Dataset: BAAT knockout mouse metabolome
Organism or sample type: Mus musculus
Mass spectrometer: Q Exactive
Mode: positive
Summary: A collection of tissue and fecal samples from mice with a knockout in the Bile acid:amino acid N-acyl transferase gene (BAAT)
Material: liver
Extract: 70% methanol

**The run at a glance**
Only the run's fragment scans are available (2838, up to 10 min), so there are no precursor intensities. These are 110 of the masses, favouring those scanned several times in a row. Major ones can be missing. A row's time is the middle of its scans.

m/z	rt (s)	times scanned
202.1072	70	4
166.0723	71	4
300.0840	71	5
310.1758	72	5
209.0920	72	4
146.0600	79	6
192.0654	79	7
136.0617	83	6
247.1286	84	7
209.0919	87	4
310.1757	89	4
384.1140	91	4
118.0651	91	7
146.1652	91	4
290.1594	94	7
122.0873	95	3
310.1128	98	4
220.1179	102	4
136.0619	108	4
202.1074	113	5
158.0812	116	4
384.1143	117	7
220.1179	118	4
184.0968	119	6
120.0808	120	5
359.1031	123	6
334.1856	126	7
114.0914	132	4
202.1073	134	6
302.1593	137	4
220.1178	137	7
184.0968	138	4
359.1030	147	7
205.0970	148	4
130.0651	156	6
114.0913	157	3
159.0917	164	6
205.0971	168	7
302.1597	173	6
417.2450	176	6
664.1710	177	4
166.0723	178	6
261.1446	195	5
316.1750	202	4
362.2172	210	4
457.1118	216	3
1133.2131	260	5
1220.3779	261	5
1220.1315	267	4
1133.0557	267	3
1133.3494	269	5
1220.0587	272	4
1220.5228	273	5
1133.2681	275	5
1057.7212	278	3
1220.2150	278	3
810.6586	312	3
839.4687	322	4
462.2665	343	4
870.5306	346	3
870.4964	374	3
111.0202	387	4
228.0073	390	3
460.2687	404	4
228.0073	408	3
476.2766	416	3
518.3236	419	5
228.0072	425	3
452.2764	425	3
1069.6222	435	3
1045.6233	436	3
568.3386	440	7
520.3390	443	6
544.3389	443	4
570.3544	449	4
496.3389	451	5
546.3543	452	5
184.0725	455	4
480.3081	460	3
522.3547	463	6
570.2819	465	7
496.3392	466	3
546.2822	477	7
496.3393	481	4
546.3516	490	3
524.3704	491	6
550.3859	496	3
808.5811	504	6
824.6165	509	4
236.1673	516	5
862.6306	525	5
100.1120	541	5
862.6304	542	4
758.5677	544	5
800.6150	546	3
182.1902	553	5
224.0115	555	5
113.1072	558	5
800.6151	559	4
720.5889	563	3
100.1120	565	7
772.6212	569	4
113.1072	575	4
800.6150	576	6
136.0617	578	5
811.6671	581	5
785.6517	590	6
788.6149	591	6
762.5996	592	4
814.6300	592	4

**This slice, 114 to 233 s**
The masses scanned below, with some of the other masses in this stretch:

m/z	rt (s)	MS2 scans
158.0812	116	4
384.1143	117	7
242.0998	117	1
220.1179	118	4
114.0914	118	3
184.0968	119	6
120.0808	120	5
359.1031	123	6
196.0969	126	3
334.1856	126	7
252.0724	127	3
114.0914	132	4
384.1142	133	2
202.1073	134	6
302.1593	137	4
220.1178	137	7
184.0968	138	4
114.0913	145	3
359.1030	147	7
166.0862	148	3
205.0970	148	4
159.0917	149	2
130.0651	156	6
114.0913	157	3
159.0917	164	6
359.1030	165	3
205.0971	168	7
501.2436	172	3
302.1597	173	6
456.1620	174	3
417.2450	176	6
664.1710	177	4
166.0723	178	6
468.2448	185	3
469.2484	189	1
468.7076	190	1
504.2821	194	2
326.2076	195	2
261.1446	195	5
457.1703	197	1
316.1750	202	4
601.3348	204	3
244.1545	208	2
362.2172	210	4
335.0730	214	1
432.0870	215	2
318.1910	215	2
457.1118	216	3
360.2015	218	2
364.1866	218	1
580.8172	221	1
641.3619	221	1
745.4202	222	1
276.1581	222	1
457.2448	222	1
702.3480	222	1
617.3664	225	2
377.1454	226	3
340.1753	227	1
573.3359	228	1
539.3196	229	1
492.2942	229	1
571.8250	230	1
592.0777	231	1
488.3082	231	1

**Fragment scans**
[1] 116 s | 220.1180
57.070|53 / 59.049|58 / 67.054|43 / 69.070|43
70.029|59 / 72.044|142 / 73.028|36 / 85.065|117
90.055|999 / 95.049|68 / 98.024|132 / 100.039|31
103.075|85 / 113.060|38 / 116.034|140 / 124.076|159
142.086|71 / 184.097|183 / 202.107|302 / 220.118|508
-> C9H17NO5, seen as [M+H]+. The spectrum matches pantothenic acid, C(C)(C)(CO)C(O)C(=O)NCCC(=O)O (MSI level 2).
Fragment ions:
- 220.118 = precursor
- 202.107 = C9H16NO4+ (loss of H2O)
- 184.097 = C9H14NO3+ (loss of 2 H2O)
- 142.086 = C7H12NO2+ (loss of C2H6O3)
- 124.076 = C7H10NO+
- 116.034 = C4H6NO3+ (*C(=O)NCCC(=O)O)
- 113.060 = C6H9O2+ (loss of C3H9NO3)
- 103.075 = C5H11O2+ (*C(O)C(C)(C)CO)
- 100.039 = C4H6NO2+ (loss of C5H12O3)
- 98.024 = C4H4NO2+
- 95.049 = C6H7O+
- 90.055 = C3H8NO2+ (loss of C6H10O3)
- 85.065 = C5H9O+ (loss of C4H9NO4)
- 73.028 = C3H5O2+ (loss of C6H13NO3)
- 72.044 = C3H6NO+ (loss of C6H12O4)
- 70.029 = C3H4NO+ (loss of C6H14O4)
- 69.070 = C5H9+ (loss of C4H9NO5)
- 67.054 = C5H7+ (loss of C4H11NO5)
- 59.049 = C3H7O+ (loss of C6H11NO4)
- 57.070 = C4H9+ (loss of C5H9NO5)

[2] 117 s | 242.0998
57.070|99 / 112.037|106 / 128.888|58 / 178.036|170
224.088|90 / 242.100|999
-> Elutes with scan 1, and the two masses fit one molecule, C9H17NO5, as [M+H]+ there and [M+Na]+ here. That would make the ion C9H17NNaO5+.
Fragment ions:
- 242.100 = precursor
- 224.088 = C9H15NNaO4+ (loss of H2O)
- 112.037 = C3H7NNaO2+ (loss of C6H10O3)
- 57.070 = C4H9+ (loss of C5H8NNaO5)
Ranked candidates for C9H17NO5 [M+Na]+:
- 0.44 pantothenic acid, CC(C)(CO)C(O)C(=O)NCCC(=O)O
- 0.56 other

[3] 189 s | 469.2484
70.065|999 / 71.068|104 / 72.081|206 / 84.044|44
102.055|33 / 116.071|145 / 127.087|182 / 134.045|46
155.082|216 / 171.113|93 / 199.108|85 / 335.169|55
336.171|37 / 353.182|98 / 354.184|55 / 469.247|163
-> Likely formula C21H33N5O7 ([M+H]+, ion C21H34N5O7+). (p = 0.82) Likely class: Polypeptides. The selected precursor is its M+1 isotope peak.

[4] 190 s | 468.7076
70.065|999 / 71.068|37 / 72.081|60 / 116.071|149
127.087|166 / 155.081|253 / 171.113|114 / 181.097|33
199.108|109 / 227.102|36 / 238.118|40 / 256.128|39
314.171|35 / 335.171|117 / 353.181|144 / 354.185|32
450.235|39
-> Fragments with one fitting formula: 171.113 C8H15N2O2+, 155.081 C7H11N2O2+, 127.087 C6H11N2O+, 116.071 C5H10NO2+, 72.081 C4H10N+, 70.065 C4H8N+. Often a marker: 70.065 (proline immonium); isomers are possible.

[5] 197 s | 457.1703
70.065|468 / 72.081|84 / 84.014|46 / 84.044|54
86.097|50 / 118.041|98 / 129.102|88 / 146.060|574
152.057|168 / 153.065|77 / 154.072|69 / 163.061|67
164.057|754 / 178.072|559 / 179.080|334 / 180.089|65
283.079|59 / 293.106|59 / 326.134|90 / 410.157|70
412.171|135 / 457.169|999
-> Fragments with one fitting formula: 164.057 C6H6N5O+, 86.097 C5H12N+, 84.044 C4H6NO+, 72.081 C4H10N+, 70.065 C4H8N+. Often a marker: 70.065 (proline immonium); isomers are possible.

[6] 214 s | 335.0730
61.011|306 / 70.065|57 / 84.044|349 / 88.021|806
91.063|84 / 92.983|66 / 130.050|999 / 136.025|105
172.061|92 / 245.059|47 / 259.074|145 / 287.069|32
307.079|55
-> Best ion formula, uncertain: C12H19N2O5S2+. This ion alone may not settle the call. (p = 0.73).
Fragment ions:
- 259.074 = C10H15N2O4S+ (loss of C2H4OS)
- 245.059 = C9H13N2O4S+ (loss of C3H6OS)
- 172.061 = C7H10NO4+ (loss of C5H9NOS2)
- 136.025 = C4H10NS2+ (loss of C8H9NO5)
- 130.050 = C5H8NO3+
- 92.983 = C2H5S2+
- 88.021 = C3H6NS+
- 84.044 = C4H6NO+
- 70.065 = C4H8N+
- 61.011 = C2H5S+

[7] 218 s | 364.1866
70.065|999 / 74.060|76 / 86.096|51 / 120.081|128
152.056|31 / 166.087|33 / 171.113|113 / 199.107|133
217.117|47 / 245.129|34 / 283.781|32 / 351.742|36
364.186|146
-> [M+H]+ of C18H25N3O5; probably Pro-Thr-Phe, CC(O)C(NC(=O)C1CCCN1)C(=O)NC(Cc1ccccc1)C(=O)O or a near isomer. (p = 0.72).
Fragment ions:
- 364.186 = precursor
- 199.107 = C9H15N2O3+ (loss of C9H11NO2)
- 171.113 = C8H15N2O2+ (loss of C10H11NO3)
- 86.096 = C5H12N+
- 74.060 = C3H8NO+
- 70.065 = C4H8N+

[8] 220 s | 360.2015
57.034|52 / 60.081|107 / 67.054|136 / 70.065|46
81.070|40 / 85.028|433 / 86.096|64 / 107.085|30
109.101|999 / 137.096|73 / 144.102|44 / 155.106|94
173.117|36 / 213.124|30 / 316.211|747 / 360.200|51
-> A weak lead: CAR 10:2;O3, C17H29NO7, [M+H]+. (p = 0.57).
Fragment ions:
- 360.200 = precursor
- 316.211 = C16H30NO5+ (loss of CO2)
- 155.106 = C9H15O2+
- 144.102 = C7H14NO2+
- 137.096 = C9H13O+
- 109.101 = C8H13+
- 86.096 = C5H12N+
- 85.028 = C4H5O2+
- 70.065 = C4H8N+
- 67.054 = C5H7+
- 60.081 = C3H10N+
- 57.034 = C3H5O+

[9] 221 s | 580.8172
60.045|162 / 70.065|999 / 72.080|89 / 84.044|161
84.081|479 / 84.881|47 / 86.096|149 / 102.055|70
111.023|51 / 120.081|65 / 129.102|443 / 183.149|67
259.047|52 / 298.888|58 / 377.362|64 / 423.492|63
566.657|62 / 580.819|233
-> Fragments with one fitting formula: 102.055 C4H8NO2+, 86.096 C5H12N+, 84.081 C5H10N+, 84.044 C4H6NO+, 72.080 C4H10N+, 70.065 C4H8N+, 60.045 C2H6NO+. Often a marker: 84.081 (lysine or pipecolate immonium), 84.044 (glutamate or glutamine fragment), 70.065 (proline immonium); isomers are possible.

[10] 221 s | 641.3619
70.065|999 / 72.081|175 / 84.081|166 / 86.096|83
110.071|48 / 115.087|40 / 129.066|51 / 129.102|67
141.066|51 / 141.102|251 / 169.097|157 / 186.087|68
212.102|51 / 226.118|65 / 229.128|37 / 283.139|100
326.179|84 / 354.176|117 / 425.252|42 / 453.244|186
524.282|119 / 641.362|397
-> Fragments with one fitting formula: 169.097 C8H13N2O2+, 141.102 C7H13N2O+, 141.066 C6H9N2O2+, 129.066 C5H9N2O2+, 86.096 C5H12N+, 84.081 C5H10N+, 72.081 C4H10N+, 70.065 C4H8N+. Often a marker: 84.081 (lysine or pipecolate immonium), 70.065 (proline immonium); isomers are possible.

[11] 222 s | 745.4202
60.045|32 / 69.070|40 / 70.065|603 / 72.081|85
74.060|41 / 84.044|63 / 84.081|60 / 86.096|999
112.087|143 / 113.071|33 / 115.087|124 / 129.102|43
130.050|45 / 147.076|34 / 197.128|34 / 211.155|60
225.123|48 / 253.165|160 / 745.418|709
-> Best ion formula, uncertain: C31H57N10O11+. (p = 0.57).
Fragment ions:
- 745.418 = precursor
- 225.123 = C11H17N2O3+
- 211.155 = C10H19N4O+
- 130.050 = C5H8NO3+
- 115.087 = C5H11N2O+
- 112.087 = C5H10N3+
- 86.096 = C5H12N+
- 84.081 = C5H10N+
- 84.044 = C4H6NO+
- 74.060 = C3H8NO+
- 72.081 = C4H10N+
- 70.065 = C4H8N+
- 69.070 = C5H9+

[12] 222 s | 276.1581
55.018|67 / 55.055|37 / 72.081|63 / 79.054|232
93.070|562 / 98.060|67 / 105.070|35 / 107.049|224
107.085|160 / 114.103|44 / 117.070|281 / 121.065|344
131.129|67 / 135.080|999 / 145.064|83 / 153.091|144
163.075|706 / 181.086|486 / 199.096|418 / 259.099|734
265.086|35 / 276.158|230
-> Fragments with one fitting formula: 135.080 C9H11O+, 131.129 C5H15N4+, 121.065 C8H9O+, 117.070 C9H9+, 107.085 C8H11+, 107.049 C7H7O+, 98.060 C5H8NO+, 93.070 C7H9+, 79.054 C6H7+, 72.081 C4H10N+, 55.018 C3H3O+.

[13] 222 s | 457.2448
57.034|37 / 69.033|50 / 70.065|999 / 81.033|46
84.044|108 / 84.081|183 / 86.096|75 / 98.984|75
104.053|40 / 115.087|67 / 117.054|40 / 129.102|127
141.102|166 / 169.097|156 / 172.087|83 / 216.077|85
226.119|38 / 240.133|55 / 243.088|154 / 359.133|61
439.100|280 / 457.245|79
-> Fragments with one fitting formula: 172.087 C10H10N3+, 169.097 C8H13N2O2+, 141.102 C7H13N2O+, 115.087 C5H11N2O+, 86.096 C5H12N+, 84.081 C5H10N+, 84.044 C4H6NO+, 70.065 C4H8N+, 69.033 C4H5O+. Often a marker: 84.081 (lysine or pipecolate immonium), 70.065 (proline immonium); isomers are possible.

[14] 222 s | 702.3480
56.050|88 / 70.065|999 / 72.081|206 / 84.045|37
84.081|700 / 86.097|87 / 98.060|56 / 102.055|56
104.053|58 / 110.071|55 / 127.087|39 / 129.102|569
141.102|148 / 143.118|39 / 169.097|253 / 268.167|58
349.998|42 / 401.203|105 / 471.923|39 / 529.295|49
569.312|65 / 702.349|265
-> Likely formula C30H51N7O10S ([M+H]+, ion C30H52N7O10S+). (p = 0.88).
Fragment ions:
- 702.349 = precursor
- 569.312 = C26H45N6O6S+ (loss of C4H7NO4)
- 401.203 = C17H29N4O7+
- 169.097 = C8H13N2O2+
- 141.102 = C7H13N2O+
- 110.071 = C5H8N3+
- 104.053 = C4H10NS+
- 102.055 = C4H8NO2+
- 98.060 = C5H8NO+
- 86.097 = C5H12N+
- 84.081 = C5H10N+
- 72.081 = C4H10N+
- 70.065 = C4H8N+
- 56.050 = C3H6N+

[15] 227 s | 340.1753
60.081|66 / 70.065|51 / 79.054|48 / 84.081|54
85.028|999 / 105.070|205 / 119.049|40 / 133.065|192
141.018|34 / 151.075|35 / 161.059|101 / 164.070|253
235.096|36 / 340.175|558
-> A weak lead: CAR 10:4;O2, C17H25NO6, [M+H]+. (p = 0.52).
Fragment ions:
- 340.175 = precursor
- 164.070 = C9H10NO2+ (loss of C8H16O4)
- 161.059 = C10H9O2+ (loss of C7H17NO4)
- 133.065 = C9H9O+
- 119.049 = C8H7O+
- 105.070 = C8H9+
- 85.028 = C4H5O2+
- 84.081 = C5H10N+
- 79.054 = C6H7+
- 70.065 = C4H8N+
- 60.081 = C3H10N+

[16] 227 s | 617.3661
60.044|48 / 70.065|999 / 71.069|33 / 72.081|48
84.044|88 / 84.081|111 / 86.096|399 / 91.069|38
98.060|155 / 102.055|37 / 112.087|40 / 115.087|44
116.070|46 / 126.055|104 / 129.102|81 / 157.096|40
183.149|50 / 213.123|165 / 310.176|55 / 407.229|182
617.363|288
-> Likely formula C31H48N6O7 ([M+H]+, ion C31H49N6O7+). (p = 0.77).
Fragment ions:
- 617.363 = precursor
- 407.229 = C20H31N4O5+
- 310.176 = C15H24N3O4+
- 213.123 = C10H17N2O3+
- 183.149 = C10H19N2O+
- 126.055 = C6H8NO2+
- 116.070 = C5H10NO2+
- 115.087 = C5H11N2O+
- 98.060 = C5H8NO+
- 86.096 = C5H12N+
- 84.081 = C5H10N+
- 84.044 = C4H6NO+
- 72.081 = C4H10N+
- 70.065 = C4H8N+
- 60.044 = C2H6NO+
Ranked candidates for C31H48N6O7 [M+H]+:
- 0.16 CC(C)CC(N)C(=O)N1CCCC1C(=O)N1CCCC1C(=O)N1CCCC1C(=O)N1CCCC1C(=O)N1CCCC1C(=O)O
- 0.09 CCC(C)C(N)C(=O)N1CCCC1C(=O)N1CCCC1C(=O)N1CCCC1C(=O)N1CCCC1C(=O)N1CCCC1C(=O)O (in silico)
- 0.04 CCC(C)C(N)C(=O)N1CCCC1C(=O)N1CCCC1C(=O)NC(CCCCN)C(=O)NC(Cc1ccc(O)cc1)C(=O)O
- 0.71 other

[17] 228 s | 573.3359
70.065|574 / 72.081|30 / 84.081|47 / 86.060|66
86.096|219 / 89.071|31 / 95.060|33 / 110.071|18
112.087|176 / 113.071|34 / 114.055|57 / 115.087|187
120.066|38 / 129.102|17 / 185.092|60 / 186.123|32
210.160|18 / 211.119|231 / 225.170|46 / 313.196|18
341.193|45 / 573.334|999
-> Fragments with one fitting formula: 115.087 C5H11N2O+, 114.055 C5H8NO2+, 113.071 C5H9N2O+, 112.087 C5H10N3+, 95.060 C5H7N2+, 89.071 C3H9N2O+, 86.096 C5H12N+, 86.060 C4H8NO+, 84.081 C5H10N+, 72.081 C4H10N+, 70.065 C4H8N+. Often a marker: 86.096 (leucine or isoleucine immonium), 70.065 (proline immonium); isomers are possible.

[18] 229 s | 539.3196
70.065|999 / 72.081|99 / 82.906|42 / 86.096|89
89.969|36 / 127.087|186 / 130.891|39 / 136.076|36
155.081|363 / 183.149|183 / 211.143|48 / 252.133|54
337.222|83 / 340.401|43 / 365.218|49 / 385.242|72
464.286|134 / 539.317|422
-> Best ion formula, uncertain: C25H43N6O7+. (p = 0.62). Likely class: Polypeptides.
Fragment ions:
- 539.317 = precursor
- 464.286 = C23H38N5O5+ (loss of C2H5NO2)
- 365.218 = C18H29N4O4+ (loss of C7H14N2O3)
- 211.143 = C11H19N2O2+
- 183.149 = C10H19N2O+
- 155.081 = C7H11N2O2+
- 127.087 = C6H11N2O+
- 86.096 = C5H12N+
- 72.081 = C4H10N+
- 70.065 = C4H8N+

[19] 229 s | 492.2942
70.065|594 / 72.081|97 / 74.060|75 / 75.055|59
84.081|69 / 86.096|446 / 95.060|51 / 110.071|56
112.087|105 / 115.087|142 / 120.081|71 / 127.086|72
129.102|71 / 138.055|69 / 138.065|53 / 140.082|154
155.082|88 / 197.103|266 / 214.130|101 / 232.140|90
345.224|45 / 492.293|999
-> Likely formula C23H37N7O5 ([M+H]+, ion C23H38N7O5+). (p = 0.80). Likely class: Polypeptides.
Fragment ions:
- 492.293 = precursor
- 345.224 = C14H29N6O4+ (loss of C9H9NO)
- 232.140 = C8H18N5O3+
- 214.130 = C8H16N5O2+
- 197.103 = C8H13N4O2+
- 155.082 = C7H11N2O2+
- 140.082 = C6H10N3O+
- 138.065 = C6H8N3O+
- 138.055 = C7H8NO2+
- 127.086 = C6H11N2O+
- 115.087 = C5H11N2O+
- 112.087 = C5H10N3+
- 110.071 = C5H8N3+
- 95.060 = C5H7N2+
- 86.096 = C5H12N+
- 84.081 = C5H10N+
- 75.055 = C2H7N2O+
- 74.060 = C3H8NO+
- 72.081 = C4H10N+
- 70.065 = C4H8N+

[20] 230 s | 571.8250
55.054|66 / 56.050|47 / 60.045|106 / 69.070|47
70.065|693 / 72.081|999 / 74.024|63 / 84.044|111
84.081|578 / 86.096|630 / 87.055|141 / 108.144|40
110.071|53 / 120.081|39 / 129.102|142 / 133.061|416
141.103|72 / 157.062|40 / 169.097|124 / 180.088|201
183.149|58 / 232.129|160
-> Fragments with one fitting formula: 169.097 C8H13N2O2+, 141.103 C7H13N2O+, 110.071 C5H8N3+, 87.055 C3H7N2O+, 86.096 C5H12N+, 84.081 C5H10N+, 84.044 C4H6NO+, 74.024 C2H4NO2+, 72.081 C4H10N+, 70.065 C4H8N+, 60.045 C2H6NO+, 55.054 C4H7+. Often a marker: 86.096 (leucine or isoleucine immonium), 84.081 (lysine or pipecolate immonium), 70.065 (proline immonium); isomers are possible.

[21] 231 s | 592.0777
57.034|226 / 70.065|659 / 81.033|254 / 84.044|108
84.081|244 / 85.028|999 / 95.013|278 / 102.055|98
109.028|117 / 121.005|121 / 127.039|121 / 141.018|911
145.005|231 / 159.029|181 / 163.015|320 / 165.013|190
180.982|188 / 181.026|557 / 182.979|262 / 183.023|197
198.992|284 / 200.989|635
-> Fragments with one fitting formula: 141.018 C6H5O4+, 109.028 C6H5O2+, 102.055 C4H8NO2+, 95.013 C5H3O2+, 85.028 C4H5O2+, 84.081 C5H10N+, 84.044 C4H6NO+, 81.033 C5H5O+, 70.065 C4H8N+, 57.034 C3H5O+. Often a marker: 84.081 (lysine or pipecolate immonium), 70.065 (proline immonium); isomers are possible.

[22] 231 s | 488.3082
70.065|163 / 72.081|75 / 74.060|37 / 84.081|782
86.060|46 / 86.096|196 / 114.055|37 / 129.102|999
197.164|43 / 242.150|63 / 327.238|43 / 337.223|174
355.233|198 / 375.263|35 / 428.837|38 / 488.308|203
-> Fragments with one fitting formula: 86.096 C5H12N+, 84.081 C5H10N+, 72.081 C4H10N+, 70.065 C4H8N+. Often a marker: 86.096 (leucine or isoleucine immonium), 84.081 (lysine or pipecolate immonium), 70.065 (proline immonium); isomers are possible.

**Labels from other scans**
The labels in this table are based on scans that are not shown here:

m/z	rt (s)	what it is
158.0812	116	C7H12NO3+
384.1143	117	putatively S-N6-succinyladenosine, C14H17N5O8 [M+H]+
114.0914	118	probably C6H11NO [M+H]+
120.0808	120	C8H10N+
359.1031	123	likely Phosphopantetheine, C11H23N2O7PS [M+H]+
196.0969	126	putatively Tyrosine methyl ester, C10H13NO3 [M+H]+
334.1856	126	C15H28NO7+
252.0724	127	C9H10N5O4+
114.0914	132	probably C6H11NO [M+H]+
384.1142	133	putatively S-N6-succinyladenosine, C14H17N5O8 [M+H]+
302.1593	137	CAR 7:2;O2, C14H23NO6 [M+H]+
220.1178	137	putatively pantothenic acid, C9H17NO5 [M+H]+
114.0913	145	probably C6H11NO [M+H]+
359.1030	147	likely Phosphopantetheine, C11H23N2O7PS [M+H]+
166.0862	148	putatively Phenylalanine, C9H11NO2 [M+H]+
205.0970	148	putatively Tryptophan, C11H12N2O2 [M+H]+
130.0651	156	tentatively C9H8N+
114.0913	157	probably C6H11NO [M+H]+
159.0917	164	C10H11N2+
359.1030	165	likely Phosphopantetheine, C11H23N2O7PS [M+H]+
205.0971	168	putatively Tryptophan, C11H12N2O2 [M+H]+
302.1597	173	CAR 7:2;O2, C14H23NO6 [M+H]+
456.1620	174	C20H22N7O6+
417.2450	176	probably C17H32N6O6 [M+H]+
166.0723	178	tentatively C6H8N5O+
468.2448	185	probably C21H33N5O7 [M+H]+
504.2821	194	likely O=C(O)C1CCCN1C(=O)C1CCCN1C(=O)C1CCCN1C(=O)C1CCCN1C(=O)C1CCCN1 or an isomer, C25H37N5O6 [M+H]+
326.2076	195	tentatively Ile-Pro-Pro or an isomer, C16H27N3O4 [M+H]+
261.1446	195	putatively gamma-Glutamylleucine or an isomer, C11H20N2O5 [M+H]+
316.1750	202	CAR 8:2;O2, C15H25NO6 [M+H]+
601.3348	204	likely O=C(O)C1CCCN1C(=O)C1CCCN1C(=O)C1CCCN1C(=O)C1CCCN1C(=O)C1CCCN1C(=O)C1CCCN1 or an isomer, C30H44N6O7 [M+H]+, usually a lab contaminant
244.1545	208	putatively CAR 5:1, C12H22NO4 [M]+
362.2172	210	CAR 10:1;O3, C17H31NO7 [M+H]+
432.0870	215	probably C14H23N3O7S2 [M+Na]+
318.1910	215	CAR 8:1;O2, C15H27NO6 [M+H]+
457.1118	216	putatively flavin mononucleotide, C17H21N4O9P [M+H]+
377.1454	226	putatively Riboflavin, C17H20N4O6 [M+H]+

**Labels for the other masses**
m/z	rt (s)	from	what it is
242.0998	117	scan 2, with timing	probably [M+Na]+ of the molecule that gives 220.1179 (putatively pantothenic acid)
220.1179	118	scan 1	putatively pantothenic acid, C9H17NO5 [M+H]+
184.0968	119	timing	probably [M+H-2H2O]+ of the molecule that gives 220.1179 (putatively pantothenic acid)
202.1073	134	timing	probably [M+H-H2O]+ of the molecule that gives 220.1178 (putatively pantothenic acid)
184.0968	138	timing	probably [M+H-2H2O]+ of the molecule that gives 220.1178 (putatively pantothenic acid)
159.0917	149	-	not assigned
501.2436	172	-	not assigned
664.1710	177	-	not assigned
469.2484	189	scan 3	perhaps an isotope peak of C21H34N5O7+
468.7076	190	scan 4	not assigned
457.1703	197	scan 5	not assigned
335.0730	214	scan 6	tentatively C12H19N2O5S2+
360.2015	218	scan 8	tentatively CAR 10:2;O3, C17H29NO7 [M+H]+
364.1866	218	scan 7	likely Pro-Thr-Phe or an isomer, C18H25N3O5 [M+H]+
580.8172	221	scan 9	not assigned
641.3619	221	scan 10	not assigned
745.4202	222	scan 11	tentatively C31H57N10O11+
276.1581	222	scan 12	not assigned
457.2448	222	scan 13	not assigned
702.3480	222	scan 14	probably C30H51N7O10S [M+H]+
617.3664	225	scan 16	probably C31H48N6O7 [M+H]+
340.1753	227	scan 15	tentatively CAR 10:4;O2, C17H25NO6 [M+H]+
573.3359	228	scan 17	not assigned
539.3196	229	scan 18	tentatively C25H43N6O7+
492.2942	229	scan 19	probably C23H37N7O5 [M+H]+
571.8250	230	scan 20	not assigned
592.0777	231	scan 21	not assigned
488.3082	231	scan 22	not assigned

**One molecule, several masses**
- At 118 s, 3 masses probably come from one molecule, putatively pantothenic acid (C9H17NO5): 220.1179 [M+H]+, 242.0998 [M+Na]+ and 184.0968 [M+H-2H2O]+.
- At 137 s, 3 masses probably come from one molecule, putatively pantothenic acid (C9H17NO5): 220.1178 [M+H]+, 202.1073 [M+H-H2O]+ and 184.0968 [M+H-2H2O]+.